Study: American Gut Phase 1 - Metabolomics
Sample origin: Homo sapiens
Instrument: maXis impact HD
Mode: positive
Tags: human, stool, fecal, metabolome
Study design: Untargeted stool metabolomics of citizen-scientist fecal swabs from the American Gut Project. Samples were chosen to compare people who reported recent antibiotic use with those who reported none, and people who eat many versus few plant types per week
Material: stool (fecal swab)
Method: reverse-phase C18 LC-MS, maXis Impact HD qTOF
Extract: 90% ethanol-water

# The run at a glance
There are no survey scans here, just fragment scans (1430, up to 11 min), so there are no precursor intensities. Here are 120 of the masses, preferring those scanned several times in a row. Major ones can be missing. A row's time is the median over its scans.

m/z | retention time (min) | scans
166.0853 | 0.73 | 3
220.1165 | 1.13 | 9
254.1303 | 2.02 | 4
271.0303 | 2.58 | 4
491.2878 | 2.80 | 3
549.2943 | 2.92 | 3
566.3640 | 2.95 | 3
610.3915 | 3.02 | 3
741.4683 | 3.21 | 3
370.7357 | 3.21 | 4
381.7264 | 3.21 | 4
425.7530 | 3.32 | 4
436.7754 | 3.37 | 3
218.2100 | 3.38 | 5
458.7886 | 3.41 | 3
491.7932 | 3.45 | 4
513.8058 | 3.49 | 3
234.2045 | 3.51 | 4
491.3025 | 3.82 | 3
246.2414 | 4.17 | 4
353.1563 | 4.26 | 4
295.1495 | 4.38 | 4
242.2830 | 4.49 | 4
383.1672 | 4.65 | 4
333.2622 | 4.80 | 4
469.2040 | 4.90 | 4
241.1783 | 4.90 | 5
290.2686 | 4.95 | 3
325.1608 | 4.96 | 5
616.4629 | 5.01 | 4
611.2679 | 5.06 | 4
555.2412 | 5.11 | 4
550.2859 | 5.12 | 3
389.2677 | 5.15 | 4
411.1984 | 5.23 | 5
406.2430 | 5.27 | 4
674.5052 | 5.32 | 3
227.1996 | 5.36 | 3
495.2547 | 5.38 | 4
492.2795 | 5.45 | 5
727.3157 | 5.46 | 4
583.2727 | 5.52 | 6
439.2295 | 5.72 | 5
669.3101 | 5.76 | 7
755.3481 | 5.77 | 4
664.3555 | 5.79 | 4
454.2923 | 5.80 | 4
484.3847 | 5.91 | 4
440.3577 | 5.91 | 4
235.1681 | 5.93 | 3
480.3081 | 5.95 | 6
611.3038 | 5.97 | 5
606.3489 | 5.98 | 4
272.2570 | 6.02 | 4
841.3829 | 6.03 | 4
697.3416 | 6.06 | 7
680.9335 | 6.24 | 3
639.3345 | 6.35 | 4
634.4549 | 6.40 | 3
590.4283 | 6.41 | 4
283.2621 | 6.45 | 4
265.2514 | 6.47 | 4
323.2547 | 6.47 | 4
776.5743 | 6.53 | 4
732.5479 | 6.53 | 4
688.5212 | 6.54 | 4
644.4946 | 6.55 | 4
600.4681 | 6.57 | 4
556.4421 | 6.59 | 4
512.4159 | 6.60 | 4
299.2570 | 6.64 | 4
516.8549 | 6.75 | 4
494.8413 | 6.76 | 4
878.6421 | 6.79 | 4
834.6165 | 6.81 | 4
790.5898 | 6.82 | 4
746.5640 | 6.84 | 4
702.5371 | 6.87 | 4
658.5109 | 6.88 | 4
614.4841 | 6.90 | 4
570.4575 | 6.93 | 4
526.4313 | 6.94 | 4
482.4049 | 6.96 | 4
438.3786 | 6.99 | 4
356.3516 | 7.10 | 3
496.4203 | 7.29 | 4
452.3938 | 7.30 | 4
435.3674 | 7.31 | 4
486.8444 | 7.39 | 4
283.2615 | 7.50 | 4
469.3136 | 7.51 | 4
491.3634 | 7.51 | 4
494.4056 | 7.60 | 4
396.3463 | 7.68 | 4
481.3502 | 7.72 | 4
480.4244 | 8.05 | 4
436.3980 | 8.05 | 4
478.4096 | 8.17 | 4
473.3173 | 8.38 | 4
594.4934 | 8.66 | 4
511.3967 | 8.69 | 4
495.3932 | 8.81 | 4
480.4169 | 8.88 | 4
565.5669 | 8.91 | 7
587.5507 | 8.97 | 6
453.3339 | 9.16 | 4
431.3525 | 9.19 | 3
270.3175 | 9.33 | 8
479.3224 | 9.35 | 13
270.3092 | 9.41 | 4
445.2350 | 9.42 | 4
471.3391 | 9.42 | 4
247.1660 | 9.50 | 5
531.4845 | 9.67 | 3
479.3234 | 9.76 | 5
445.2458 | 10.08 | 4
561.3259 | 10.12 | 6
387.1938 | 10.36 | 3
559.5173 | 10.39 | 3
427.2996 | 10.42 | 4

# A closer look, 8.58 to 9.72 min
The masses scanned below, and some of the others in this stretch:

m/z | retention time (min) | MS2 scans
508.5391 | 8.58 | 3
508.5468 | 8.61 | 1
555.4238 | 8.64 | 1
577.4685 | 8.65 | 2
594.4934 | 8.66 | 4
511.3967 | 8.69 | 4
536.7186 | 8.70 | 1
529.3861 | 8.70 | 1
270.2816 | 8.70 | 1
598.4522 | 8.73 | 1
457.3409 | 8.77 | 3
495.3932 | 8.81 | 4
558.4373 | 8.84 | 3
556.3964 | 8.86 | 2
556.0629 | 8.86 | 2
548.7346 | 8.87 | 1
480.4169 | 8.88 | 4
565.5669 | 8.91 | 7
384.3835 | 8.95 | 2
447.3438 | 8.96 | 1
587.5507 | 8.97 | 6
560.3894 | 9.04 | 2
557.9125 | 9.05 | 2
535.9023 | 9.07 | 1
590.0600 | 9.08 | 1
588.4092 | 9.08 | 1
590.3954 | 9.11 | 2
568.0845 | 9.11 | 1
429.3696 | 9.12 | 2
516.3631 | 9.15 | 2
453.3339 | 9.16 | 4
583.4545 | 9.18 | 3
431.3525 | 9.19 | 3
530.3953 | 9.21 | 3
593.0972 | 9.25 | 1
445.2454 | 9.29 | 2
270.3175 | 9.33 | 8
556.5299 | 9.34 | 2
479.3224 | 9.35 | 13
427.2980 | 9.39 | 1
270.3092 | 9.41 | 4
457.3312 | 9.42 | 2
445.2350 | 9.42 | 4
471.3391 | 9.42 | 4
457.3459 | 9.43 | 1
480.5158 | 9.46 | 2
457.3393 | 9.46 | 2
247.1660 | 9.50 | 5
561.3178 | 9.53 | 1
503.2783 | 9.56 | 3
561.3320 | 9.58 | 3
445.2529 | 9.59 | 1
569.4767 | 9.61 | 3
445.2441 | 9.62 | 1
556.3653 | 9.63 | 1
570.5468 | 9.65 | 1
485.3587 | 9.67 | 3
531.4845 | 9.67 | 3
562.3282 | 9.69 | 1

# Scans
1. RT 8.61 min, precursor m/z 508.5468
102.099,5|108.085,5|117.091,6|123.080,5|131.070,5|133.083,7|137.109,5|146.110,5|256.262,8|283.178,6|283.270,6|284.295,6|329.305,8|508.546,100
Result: Ion formula probably C34H70NO+. A better scan would help confirm this.

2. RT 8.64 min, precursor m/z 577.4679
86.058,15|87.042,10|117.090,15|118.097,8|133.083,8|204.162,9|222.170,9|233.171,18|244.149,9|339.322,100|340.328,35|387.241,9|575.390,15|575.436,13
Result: Ion formula probably C32H65O8+. A better scan would help confirm this.

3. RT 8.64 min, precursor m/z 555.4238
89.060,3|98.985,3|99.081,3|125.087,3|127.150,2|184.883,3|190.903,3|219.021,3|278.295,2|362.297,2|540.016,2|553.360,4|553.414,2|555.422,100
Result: Ion formula probably C30H60NaO7+. A better scan would help confirm this.

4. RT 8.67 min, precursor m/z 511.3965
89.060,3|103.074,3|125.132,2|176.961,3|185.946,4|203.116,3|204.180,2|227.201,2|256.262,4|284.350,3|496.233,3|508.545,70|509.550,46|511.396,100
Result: Ion formula probably C28H56NaO6+. A better scan would help confirm this. Much of the strong signal is not assigned to this ion.

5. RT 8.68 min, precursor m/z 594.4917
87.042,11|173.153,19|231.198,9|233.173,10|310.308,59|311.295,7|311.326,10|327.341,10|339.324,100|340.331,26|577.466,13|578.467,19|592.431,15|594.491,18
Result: Precursor loses NH3 to 577.466. Ion formula probably C32H68NO8+. Another ion of the same compound would help confirm this.

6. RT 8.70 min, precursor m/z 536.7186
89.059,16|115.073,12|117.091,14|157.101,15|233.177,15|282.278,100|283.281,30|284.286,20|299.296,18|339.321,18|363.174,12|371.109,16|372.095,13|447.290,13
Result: Small ions: 157.101 C12H13+, 117.091 C6H13O2+, 89.059 C4H9O2+.

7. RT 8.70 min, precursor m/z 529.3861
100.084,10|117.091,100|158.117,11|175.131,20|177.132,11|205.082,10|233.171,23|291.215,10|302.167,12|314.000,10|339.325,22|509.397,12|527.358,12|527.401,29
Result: Ion formula probably C33H53O5+. A better scan would help confirm this.

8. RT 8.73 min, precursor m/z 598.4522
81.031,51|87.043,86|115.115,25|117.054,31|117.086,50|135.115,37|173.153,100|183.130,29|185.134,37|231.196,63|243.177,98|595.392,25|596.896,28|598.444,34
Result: Ion formula probably C30H64NO10+. A better scan would help confirm this. Much of the strong signal is not assigned to this ion.

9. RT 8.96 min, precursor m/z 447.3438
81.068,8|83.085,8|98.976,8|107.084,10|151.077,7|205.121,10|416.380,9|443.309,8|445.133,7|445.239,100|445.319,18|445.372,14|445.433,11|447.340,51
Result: Small ions: 83.085 C6H11+.

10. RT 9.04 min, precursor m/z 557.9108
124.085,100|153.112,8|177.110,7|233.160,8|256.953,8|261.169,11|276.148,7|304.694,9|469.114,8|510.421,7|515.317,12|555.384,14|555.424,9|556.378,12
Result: No confident match or formula.

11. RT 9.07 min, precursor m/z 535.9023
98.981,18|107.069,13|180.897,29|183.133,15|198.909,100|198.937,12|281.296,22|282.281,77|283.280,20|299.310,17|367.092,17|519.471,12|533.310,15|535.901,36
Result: No annotation.

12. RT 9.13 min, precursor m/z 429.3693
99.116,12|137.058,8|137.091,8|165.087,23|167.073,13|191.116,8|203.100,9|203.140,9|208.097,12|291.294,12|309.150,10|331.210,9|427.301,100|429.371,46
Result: Small ions: 99.116 C7H15+.

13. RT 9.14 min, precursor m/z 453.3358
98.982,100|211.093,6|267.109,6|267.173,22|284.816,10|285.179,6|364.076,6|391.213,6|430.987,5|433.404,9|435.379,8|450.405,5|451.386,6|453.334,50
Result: Ion formula probably C30H45O3+. A better scan would help confirm this. Much of the strong signal is not assigned to this ion.

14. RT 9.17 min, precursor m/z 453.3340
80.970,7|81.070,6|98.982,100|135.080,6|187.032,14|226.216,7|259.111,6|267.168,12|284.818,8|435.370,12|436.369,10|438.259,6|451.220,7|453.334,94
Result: Ion formula probably C30H45O3+. A better scan would help confirm this. Much of the strong signal is not assigned to this ion.

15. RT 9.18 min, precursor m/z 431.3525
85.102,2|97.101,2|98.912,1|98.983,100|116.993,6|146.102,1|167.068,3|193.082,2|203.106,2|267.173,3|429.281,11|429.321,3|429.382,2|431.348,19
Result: Ion formula probably C28H47O3+. A better scan would help confirm this. Much of the strong signal is not assigned to this ion.

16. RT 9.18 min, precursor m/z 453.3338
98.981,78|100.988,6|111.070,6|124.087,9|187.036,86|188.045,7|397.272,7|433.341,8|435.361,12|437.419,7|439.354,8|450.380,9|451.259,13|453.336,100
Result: Ion formula probably C30H45O3+. A better scan would help confirm this. Much of the strong signal is not assigned to this ion.

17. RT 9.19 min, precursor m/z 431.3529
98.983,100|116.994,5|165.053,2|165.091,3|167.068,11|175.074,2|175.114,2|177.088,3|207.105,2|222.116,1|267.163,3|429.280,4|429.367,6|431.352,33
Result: Ion formula probably C28H47O3+. A better scan would help confirm this. Much of the strong signal is not assigned to this ion.

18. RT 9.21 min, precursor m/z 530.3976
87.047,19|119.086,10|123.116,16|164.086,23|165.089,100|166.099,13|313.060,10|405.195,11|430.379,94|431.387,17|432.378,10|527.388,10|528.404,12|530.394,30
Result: Ion formula probably C34H53NNaO2+. Another ion of the same compound would help confirm this.

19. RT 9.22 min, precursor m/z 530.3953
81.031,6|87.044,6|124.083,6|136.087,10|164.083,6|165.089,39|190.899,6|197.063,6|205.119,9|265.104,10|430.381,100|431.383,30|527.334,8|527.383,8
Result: Ion formula probably C34H53NNaO2+. Another ion of the same compound would help confirm this.

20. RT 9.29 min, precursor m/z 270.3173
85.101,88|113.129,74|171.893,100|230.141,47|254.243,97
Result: Ion formula C18H40N+; adduct and structure open. A better scan would help confirm this.

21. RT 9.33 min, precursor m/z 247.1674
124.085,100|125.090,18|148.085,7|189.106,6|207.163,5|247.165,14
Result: Ion formula probably C12H19N6+. A better scan would help confirm this. Much of the strong signal is not assigned to this ion.

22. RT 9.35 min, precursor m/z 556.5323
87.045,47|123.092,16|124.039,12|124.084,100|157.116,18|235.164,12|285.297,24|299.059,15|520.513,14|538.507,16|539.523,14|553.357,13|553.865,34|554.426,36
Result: Precursor loses 2 H2O to 520.513. Ion formula probably C34H70NO4+. A better scan would help confirm this. Much of the strong signal is not assigned to this ion.

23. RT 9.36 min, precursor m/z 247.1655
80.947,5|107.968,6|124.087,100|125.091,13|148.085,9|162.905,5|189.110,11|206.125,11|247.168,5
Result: Ion formula probably C12H19N6+. A better scan would help confirm this.

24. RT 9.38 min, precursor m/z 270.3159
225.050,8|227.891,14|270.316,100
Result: Ion formula probably C18H40N+. A better scan would help confirm this.

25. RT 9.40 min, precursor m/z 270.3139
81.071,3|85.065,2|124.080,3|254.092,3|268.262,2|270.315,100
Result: Ion formula probably C18H40N+. A better scan would help confirm this.

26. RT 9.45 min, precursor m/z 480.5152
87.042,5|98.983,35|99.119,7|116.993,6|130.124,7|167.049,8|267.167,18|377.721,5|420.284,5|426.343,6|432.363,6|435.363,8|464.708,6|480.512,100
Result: Ion formula probably C32H66NO+. A better scan would help confirm this.

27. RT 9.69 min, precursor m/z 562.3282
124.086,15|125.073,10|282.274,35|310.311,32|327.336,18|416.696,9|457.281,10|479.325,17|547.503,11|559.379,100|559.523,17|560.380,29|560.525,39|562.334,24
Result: Small ions: 124.086 C6H10N3+.

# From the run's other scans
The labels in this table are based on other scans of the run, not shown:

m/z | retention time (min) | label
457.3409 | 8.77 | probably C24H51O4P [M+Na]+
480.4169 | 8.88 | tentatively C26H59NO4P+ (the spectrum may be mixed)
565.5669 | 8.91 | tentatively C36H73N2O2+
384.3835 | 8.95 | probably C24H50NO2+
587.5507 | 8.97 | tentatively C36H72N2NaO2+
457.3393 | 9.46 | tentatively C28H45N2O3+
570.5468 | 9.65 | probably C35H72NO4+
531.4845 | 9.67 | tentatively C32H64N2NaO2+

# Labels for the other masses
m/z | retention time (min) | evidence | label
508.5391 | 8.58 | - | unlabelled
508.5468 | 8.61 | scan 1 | tentatively C34H70NO+
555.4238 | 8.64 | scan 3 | tentatively C30H60NaO7+
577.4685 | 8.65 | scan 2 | tentatively C32H65O8+
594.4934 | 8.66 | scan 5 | tentatively C32H68NO8+
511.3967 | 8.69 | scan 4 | tentatively C28H56NaO6+ (the spectrum may be mixed)
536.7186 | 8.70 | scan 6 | unlabelled
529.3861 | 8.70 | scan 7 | tentatively C33H53O5+
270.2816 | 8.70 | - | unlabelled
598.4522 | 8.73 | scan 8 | tentatively C30H64NO10+ (the spectrum may be mixed)
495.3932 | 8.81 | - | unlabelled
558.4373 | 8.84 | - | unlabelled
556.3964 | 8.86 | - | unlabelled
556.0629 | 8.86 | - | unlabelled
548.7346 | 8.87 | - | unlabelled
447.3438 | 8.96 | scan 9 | unlabelled
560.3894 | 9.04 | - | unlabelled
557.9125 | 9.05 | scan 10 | unlabelled
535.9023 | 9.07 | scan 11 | unlabelled
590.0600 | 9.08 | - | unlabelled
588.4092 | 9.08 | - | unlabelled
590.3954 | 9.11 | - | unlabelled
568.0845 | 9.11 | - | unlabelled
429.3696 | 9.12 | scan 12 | unlabelled
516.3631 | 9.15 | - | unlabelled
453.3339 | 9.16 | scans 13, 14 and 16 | tentatively C30H45O3+ (the spectrum may be mixed)
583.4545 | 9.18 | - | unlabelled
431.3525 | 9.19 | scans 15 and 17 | tentatively C28H47O3+ (the spectrum may be mixed)
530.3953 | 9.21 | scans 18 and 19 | tentatively C34H53NNaO2+
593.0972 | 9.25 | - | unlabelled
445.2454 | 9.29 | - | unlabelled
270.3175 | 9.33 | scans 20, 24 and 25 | probably C18H40N+
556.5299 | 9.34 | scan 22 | tentatively C34H70NO4+ (the spectrum may be mixed)
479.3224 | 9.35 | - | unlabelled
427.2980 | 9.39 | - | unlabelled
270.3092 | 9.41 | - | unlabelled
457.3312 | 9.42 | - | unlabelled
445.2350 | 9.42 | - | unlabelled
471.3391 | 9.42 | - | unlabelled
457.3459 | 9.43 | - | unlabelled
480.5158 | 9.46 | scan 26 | tentatively C32H66NO+
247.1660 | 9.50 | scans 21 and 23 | tentatively C12H19N6+ (the spectrum may be mixed)
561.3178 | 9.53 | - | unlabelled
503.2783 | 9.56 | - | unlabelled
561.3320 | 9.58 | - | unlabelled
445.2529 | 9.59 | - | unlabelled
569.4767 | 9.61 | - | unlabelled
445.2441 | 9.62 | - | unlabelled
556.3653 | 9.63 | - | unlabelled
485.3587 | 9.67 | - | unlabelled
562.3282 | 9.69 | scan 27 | unlabelled